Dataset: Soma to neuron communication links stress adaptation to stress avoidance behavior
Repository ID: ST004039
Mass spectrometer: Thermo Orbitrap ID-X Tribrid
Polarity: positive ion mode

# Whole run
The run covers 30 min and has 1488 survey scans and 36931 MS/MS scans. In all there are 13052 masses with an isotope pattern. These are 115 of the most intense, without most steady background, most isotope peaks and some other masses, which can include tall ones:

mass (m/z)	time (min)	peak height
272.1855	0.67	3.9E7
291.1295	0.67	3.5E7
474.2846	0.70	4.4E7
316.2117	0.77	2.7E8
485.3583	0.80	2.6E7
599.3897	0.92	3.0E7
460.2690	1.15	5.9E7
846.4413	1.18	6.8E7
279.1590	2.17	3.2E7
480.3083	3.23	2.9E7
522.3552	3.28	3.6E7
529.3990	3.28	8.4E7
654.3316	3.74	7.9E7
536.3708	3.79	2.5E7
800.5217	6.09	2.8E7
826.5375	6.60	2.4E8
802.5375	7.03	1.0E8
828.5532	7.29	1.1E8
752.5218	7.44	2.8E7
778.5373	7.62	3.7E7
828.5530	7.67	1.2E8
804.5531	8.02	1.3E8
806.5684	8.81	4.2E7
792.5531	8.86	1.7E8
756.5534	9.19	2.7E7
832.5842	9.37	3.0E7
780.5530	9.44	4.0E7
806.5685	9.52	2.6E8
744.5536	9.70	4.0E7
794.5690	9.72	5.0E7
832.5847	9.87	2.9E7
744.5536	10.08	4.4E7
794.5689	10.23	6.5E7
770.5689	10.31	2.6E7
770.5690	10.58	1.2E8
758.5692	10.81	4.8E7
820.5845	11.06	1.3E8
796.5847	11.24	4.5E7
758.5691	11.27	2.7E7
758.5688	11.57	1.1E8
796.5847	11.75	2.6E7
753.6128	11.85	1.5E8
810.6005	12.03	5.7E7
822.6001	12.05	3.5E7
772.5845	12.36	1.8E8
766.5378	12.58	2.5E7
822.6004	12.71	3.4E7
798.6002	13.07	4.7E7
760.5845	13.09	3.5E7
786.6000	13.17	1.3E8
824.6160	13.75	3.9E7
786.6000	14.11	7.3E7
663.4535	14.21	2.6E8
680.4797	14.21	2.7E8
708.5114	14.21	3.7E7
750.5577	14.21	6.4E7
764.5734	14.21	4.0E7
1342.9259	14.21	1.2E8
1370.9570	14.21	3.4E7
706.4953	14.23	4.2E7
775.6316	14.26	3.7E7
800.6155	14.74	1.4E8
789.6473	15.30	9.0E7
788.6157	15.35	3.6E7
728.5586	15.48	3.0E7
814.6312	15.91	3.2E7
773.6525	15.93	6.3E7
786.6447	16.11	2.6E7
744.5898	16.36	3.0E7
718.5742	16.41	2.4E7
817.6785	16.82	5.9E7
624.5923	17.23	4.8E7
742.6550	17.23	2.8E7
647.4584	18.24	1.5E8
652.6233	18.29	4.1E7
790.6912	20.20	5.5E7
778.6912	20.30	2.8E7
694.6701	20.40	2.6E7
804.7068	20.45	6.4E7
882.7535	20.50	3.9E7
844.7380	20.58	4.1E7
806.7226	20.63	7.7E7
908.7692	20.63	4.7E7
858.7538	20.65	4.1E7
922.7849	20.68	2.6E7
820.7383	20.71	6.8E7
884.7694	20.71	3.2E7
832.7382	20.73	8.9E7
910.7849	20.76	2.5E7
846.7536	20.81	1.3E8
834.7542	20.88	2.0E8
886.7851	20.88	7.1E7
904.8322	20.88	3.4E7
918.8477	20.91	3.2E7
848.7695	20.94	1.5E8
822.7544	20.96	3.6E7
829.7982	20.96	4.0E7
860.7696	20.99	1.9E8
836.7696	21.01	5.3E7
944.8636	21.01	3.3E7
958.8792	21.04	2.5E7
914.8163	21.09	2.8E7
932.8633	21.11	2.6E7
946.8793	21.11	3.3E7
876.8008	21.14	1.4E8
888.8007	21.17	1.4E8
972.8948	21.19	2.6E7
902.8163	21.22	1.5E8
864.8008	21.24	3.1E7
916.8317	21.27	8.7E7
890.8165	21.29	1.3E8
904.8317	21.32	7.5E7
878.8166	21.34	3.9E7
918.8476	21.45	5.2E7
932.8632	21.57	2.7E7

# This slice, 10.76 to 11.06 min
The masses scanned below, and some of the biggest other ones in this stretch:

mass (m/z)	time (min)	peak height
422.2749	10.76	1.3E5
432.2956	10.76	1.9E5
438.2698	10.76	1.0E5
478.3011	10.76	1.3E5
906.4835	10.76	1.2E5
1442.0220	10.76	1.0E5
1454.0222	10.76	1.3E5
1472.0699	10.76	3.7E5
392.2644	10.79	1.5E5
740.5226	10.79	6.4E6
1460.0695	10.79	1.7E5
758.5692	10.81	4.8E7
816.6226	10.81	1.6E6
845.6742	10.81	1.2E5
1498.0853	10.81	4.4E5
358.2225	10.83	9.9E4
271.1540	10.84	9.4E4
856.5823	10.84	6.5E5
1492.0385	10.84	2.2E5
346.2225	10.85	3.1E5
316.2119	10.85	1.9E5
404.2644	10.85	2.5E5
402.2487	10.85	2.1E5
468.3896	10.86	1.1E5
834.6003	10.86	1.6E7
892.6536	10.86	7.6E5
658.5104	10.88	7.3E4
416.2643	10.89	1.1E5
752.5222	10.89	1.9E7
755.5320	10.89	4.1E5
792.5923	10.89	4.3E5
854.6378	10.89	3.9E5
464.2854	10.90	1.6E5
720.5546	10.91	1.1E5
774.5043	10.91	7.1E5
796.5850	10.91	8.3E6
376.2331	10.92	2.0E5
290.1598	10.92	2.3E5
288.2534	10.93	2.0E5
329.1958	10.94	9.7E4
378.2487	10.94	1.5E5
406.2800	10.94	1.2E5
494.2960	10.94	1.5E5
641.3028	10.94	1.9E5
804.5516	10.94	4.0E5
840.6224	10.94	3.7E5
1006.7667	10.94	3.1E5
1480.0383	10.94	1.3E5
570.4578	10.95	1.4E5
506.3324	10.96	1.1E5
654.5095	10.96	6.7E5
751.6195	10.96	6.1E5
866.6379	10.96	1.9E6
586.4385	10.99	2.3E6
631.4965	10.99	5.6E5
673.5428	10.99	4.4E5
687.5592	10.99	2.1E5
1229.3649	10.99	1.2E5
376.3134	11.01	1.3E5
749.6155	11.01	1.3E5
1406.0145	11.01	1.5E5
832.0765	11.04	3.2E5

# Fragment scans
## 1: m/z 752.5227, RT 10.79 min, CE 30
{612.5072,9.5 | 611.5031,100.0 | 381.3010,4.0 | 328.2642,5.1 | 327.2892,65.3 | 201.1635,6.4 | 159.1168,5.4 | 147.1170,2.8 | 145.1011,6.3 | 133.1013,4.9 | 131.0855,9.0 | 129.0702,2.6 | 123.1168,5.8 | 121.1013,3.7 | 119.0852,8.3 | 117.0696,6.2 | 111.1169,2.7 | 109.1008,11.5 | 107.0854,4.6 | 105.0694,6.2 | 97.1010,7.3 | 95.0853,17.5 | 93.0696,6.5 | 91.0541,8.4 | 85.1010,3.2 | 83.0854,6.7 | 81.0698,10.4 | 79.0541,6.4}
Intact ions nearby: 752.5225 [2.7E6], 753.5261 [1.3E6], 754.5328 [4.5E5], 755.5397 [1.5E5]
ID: Level 3: PE 37:5 | C42H74NO8P | [M+H]+.
Peak formulas, by exact mass: 79.0541 C6H7+; 81.0698 C6H9+; 83.0854 C6H11+; 91.0541 C7H7+; 93.0696 C7H9+; 95.0853 C7H11+; 97.1010 C7H13+; 105.0694 C8H9+; 107.0854 C8H11+; 109.1008 C8H13+; 117.0696 C9H9+; 119.0852 C9H11+; 123.1168 C9H15+; 131.0855 C10H11+; 133.1013 C10H13+; 145.1011 C11H13+; 159.1168 C12H15+; 201.1635 C15H21+; 327.2892 C20H39O3+; 611.5031 C40H67O4+

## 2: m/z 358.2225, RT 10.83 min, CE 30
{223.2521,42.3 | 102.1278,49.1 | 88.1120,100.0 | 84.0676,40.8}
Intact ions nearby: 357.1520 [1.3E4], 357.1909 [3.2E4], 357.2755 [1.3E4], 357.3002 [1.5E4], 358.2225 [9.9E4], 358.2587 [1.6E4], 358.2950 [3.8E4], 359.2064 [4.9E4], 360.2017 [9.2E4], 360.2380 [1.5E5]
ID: Best ion formula, uncertain: C18H32NO6+. Another ion of the same compound would help confirm this. Confidence 0.80.
Peak formulas, by exact mass: 88.1120 C5H14N+; 102.1278 C6H16N+

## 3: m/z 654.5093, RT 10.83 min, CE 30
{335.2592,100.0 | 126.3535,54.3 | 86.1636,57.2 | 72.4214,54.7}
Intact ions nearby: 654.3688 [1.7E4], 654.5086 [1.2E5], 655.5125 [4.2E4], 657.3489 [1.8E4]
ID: Ion formula C41H68NO5+; adduct and structure open. This scan alone may not settle the call. Some main peaks are unassigned, so the spectrum may be mixed.

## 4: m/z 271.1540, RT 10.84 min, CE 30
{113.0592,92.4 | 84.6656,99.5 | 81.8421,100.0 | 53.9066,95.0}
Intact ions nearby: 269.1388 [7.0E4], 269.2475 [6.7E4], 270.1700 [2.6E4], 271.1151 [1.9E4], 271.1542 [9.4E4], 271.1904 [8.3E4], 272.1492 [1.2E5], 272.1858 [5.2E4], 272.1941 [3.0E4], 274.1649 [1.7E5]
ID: Ion formula C14H23O5+; adduct and structure open. Another ion of the same compound would help confirm this. Some main peaks are unassigned, so the spectrum may be mixed. The spectrum may be mixed.

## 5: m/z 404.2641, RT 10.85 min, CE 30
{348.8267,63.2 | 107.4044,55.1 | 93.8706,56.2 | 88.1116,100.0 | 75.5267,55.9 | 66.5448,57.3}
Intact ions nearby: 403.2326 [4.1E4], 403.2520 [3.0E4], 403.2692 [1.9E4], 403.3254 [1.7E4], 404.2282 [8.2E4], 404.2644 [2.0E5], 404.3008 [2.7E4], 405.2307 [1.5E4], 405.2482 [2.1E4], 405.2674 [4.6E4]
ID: Best ion formula, uncertain: C20H38NO7+. This scan alone may not settle the call. Some main peaks are unassigned, so the spectrum may be mixed.

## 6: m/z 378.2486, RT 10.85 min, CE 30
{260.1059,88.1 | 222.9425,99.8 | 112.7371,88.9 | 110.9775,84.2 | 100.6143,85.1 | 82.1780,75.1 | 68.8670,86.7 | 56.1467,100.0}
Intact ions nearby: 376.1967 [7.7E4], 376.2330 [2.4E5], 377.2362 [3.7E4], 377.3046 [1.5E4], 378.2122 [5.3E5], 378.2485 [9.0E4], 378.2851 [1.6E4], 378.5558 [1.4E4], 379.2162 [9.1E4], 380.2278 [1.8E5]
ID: Best ion formula, uncertain: C18H36NO7+. This scan alone may not settle the call. Some main peaks are unassigned, so the spectrum may be mixed. The spectrum may be mixed.

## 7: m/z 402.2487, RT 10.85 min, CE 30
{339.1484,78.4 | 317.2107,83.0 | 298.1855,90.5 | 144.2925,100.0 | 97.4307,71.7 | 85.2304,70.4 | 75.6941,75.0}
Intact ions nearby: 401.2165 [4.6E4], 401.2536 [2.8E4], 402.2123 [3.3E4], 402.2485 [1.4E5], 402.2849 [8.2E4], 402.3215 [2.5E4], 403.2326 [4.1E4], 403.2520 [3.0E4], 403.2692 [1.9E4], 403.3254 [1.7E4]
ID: Best ion formula, uncertain: C20H36NO7+. This scan alone may not settle the call. Some main peaks are unassigned, so the spectrum may be mixed. The spectrum may be mixed.

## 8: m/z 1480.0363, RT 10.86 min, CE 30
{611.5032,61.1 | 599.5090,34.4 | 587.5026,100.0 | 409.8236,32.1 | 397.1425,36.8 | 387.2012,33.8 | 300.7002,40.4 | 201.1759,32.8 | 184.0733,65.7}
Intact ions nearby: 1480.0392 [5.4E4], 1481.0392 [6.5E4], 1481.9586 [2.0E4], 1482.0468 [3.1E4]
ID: Best ion formula, uncertain: C82H149N2O16P2+. Another ion of the same compound would help confirm this. Some main peaks are unassigned, so the spectrum may be mixed.

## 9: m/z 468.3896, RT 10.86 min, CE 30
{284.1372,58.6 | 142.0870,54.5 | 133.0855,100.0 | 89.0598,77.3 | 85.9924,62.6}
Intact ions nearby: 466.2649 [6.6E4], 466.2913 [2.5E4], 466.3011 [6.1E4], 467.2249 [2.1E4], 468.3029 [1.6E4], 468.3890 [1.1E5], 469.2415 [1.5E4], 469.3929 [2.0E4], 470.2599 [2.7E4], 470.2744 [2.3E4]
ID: Best ion formula, uncertain: C24H54NO7+. This scan alone may not settle the call. Confidence 0.70.
Possible structures for C24H50O7 [M+NH4]+ (probability): Hexaethylene glycol monododecyl ether, CCCCCCCCCCCCOCCOCCOCCOCCOCCOCCO 11%; something else 89%

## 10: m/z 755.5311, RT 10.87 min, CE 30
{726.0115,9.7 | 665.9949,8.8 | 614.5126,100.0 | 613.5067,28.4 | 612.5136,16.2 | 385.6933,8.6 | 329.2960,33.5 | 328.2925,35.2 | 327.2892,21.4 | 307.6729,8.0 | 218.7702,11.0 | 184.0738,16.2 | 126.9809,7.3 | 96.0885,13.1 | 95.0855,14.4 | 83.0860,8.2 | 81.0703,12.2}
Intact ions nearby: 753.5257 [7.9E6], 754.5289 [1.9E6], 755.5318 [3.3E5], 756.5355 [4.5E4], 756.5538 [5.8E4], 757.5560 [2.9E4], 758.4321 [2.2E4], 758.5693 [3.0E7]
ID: Precursor loses C2H8NO4P to 614.5126. Small ions: 95.0855 C7H11+.

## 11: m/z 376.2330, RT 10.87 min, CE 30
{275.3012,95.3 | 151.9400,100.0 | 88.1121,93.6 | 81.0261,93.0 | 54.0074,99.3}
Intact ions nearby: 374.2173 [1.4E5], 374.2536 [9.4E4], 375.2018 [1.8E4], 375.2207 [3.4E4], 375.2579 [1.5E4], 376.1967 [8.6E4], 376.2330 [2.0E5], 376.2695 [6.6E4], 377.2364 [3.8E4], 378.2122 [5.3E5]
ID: Best ion formula, uncertain: C18H34NO7+. This scan alone may not settle the call. Some main peaks are unassigned, so the spectrum may be mixed.

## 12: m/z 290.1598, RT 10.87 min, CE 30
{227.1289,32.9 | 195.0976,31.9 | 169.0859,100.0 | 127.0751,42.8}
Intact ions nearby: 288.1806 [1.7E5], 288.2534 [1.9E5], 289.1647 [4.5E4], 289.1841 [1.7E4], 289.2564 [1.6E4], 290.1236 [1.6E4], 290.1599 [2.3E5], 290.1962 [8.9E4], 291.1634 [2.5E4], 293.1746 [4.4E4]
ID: Ion C13H24NO6+, likely [M+NH4]+ of C13H20O6; structure open. This scan alone may not settle the call. Confidence 0.79.
Peak formulas, by exact mass: 127.0751 C7H11O2+; 169.0859 C9H13O3+

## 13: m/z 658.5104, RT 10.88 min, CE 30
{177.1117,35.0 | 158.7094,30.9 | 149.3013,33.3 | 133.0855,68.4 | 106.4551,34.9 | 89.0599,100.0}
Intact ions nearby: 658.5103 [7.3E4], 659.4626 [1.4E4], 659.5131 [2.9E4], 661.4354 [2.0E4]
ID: Ion C33H72NO11+, likely [M+NH4]+ of C33H68O11; structure open. Confidence 0.94. Class: Organooxygen compounds.
Peak formulas, by exact mass: 89.0599 C4H9O2+; 133.0855 C6H13O3+; 177.1117 C8H17O4+

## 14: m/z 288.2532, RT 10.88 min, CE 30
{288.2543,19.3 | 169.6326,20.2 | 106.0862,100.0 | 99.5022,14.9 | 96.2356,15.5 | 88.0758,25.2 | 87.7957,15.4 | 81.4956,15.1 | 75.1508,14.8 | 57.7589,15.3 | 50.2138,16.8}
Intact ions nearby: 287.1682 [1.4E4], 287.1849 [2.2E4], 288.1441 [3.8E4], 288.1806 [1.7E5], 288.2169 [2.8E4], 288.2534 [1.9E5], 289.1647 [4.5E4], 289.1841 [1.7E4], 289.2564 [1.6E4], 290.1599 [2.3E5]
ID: Lauryl diethanolamide, CCCCCCCCCCCC(=O)N(CCO)CCO or a close isomer (C16H33NO3, [M+H]+). The spectrum may be mixed.

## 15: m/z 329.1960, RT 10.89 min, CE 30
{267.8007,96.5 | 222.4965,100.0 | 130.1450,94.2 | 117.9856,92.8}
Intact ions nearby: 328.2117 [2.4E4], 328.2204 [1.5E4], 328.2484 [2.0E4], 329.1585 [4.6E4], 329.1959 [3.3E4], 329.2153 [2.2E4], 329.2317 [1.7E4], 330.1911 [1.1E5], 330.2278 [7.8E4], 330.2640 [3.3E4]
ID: Best ion formula, uncertain: C17H29O6+. Another ion of the same compound would help confirm this. Some main peaks are unassigned, so the spectrum may be mixed. The spectrum may be mixed.

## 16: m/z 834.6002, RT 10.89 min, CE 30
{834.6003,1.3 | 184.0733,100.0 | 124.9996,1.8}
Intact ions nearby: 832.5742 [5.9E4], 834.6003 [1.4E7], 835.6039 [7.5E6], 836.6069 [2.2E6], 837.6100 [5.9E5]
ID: Ion C48H85NO8P+, likely [M+H]+ of C48H84NO8P; structure open. Confidence 1.00. Class: Glycerophospholipids.
Peak formulas, by exact mass: 184.0733 C5H15NO4P+; 834.6003 precursor

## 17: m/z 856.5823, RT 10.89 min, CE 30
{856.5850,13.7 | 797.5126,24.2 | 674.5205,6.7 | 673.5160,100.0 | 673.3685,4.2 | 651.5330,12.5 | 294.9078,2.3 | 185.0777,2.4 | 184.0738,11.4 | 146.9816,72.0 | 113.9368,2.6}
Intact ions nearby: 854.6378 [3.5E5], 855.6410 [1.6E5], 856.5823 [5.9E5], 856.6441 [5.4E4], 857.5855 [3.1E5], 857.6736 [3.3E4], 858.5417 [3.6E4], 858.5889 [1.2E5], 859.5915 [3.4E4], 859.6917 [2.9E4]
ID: Comes out with scan 16, and the two masses fit one molecule, C48H84NO8P, as [M+H]+ there and [M+Na]+ here. The ion is then C48H84NNaO8P+.
Peak formulas, by exact mass: 146.9816 C2H5NaO4P+; 856.5850 precursor

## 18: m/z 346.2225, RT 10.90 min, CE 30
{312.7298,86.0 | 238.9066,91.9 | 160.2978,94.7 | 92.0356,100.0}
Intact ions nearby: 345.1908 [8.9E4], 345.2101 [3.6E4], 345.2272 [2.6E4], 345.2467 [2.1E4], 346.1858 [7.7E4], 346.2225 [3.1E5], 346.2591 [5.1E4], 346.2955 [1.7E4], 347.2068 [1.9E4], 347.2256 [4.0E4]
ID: Best ion formula, uncertain: C17H32NO6+. This scan alone may not settle the call. Some main peaks are unassigned, so the spectrum may be mixed.

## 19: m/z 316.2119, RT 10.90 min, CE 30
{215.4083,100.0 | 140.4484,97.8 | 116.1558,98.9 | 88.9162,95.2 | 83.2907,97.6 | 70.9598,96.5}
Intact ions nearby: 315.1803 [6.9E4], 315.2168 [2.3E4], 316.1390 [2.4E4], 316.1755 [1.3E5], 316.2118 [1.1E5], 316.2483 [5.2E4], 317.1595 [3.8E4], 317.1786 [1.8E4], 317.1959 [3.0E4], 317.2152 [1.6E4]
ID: Best ion formula, uncertain: C16H30NO5+. This scan alone may not settle the call. Some main peaks are unassigned, so the spectrum may be mixed. The spectrum may be mixed.

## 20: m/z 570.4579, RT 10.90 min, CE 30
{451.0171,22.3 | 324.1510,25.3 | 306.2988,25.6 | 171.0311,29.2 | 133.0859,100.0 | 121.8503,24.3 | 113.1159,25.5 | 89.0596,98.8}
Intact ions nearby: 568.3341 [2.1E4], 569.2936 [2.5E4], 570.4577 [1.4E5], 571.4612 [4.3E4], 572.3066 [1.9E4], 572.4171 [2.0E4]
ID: Ion C29H64NO9+, likely [M+NH4]+ of C29H60O9; structure open. Confidence 0.86. Class: Organooxygen compounds. This scan alone may not settle the call.
Peak formulas, by exact mass: 89.0596 C4H9O2+; 133.0859 C6H13O3+
Possible structures for C29H60O9 [M+NH4]+ (probability): CCCCCCCCCCCCCOCCOCCOCCOCCOCCOCCOCCOCCO 29%; CC(C)CCCCCCCCCCOCCOCCOCCOCCOCCOCCOCCOCCO 4%; CCCCCCCCCCCCOCC(C)OCCOCCOCCOCCOCCOCCOCCO 3%; something else 64%

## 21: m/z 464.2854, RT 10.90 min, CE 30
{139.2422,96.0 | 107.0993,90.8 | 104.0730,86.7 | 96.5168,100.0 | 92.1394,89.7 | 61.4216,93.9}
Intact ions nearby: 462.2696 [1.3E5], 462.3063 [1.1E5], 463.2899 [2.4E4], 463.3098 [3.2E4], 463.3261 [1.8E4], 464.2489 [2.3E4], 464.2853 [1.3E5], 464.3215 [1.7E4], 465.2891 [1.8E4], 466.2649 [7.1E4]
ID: Best ion formula, uncertain: C22H42NO9+. Another ion of the same compound would help confirm this. Some main peaks are unassigned, so the spectrum may be mixed.

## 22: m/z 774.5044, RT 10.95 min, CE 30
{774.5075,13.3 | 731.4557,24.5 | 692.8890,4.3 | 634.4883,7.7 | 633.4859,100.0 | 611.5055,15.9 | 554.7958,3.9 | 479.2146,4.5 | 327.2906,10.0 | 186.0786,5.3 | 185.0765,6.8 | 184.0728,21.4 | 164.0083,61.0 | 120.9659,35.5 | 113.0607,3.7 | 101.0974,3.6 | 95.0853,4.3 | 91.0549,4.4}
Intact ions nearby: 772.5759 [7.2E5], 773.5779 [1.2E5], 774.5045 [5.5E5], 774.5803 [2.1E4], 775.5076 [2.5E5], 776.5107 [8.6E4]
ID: Appears at about the same time as scan 1, and together they fit one molecule, C42H74NO8P, as [M+H]+ there and [M+Na]+ here. So this ion is probably C42H74NNaO8P+.
Peak formulas, by exact mass: 91.0549 C7H7+; 95.0853 C7H11+; 164.0083 C2H8NNaO4P+; 327.2906 C23H37N+•; 479.2146 C23H37NaO7P+; 774.5075 precursor

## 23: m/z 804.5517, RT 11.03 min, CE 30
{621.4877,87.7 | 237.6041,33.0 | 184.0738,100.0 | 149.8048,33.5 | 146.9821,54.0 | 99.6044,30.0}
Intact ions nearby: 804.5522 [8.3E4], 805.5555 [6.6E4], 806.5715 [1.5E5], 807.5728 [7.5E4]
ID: Ion formula C46H79NO8P+; adduct and structure open. Confidence 0.94. Class: Glycerophospholipids. This scan alone may not settle the call.
Peak formulas, by exact mass: 184.0738 C5H15NO4P+; 621.4877 C41H65O4+

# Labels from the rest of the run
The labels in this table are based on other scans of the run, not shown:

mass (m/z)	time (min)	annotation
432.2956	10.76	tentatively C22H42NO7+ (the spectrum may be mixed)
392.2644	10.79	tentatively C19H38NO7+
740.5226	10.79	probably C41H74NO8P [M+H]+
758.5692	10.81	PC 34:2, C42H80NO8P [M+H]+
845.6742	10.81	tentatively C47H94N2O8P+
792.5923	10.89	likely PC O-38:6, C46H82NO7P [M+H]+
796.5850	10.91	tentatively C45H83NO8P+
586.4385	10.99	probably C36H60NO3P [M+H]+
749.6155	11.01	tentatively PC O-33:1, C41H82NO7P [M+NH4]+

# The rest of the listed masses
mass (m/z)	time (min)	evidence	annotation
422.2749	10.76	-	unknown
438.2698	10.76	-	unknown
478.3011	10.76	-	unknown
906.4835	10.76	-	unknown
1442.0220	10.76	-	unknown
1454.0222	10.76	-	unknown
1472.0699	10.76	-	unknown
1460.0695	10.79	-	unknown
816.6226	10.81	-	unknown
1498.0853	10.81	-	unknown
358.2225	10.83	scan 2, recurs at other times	tentatively C18H32NO6+ (perhaps background, or a peak's tail)
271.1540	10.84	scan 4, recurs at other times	probably C14H23O5+ (the spectrum may be mixed) (perhaps background, or a peak's tail)
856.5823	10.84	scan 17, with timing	probably [M+Na]+ of the molecule that gives 834.6003 (C48H84NO8P)
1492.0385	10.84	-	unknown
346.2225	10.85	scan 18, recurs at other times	tentatively C17H32NO6+ (the spectrum may be mixed) (perhaps background, or a peak's tail)
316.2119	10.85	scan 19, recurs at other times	tentatively C16H30NO5+ (the spectrum may be mixed) (perhaps background, or a peak's tail)
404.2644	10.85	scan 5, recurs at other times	tentatively C20H38NO7+ (the spectrum may be mixed) (perhaps background, or a peak's tail)
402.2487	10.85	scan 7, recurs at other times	tentatively C20H36NO7+ (the spectrum may be mixed) (perhaps background, or a peak's tail)
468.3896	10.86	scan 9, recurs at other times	tentatively C24H54NO7+ (perhaps background, or a peak's tail)
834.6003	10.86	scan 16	probably C48H84NO8P [M+H]+
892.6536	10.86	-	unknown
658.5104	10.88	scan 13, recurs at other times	probably C33H68O11 [M+NH4]+ (perhaps background, or a peak's tail)
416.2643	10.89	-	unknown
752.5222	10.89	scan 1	PE 37:5, C42H74NO8P [M+H]+
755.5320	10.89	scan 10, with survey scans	probably an isotope peak of 752.5222
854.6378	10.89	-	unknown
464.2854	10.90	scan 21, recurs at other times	tentatively C22H42NO9+ (the spectrum may be mixed) (perhaps background, or a peak's tail)
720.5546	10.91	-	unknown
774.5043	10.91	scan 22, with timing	probably [M+Na]+ of the molecule that gives 752.5222 (PE 37:5)
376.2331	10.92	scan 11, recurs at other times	tentatively C18H34NO7+ (the spectrum may be mixed) (perhaps background, or a peak's tail)
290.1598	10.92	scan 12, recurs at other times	probably C13H20O6 [M+NH4]+ (perhaps background, or a peak's tail)
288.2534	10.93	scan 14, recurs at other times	likely Lauryl diethanolamide or an isomer, C16H33NO3 [M+H]+ (the spectrum may be mixed), usually a lab contaminant (perhaps background, or a peak's tail)
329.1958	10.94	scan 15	tentatively C17H29O6+ (the spectrum may be mixed)
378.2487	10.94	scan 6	tentatively C18H36NO7+ (the spectrum may be mixed)
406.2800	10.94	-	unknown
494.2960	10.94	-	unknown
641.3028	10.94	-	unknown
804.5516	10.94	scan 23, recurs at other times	probably C46H79NO8P+ (perhaps background, or a peak's tail)
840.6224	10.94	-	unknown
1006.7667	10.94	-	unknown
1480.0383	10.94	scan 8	tentatively C82H149N2O16P2+ (the spectrum may be mixed)
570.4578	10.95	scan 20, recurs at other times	probably C29H60O9 [M+NH4]+ (perhaps background, or a peak's tail)
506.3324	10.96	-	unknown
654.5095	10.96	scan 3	probably C41H68NO5+ (the spectrum may be mixed)
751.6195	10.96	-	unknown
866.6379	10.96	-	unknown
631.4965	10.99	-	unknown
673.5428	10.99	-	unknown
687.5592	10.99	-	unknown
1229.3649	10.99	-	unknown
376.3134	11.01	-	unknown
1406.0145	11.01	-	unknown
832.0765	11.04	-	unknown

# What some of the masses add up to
- At 10.86 min, 2 masses probably come from one molecule, C48H84NO8P: 834.6003 [M+H]+ and 856.5823 [M+Na]+.
- At 10.89 min, 2 masses probably come from one molecule, PE 37:5 (C42H74NO8P): 752.5222 [M+H]+ and 774.5043 [M+Na]+.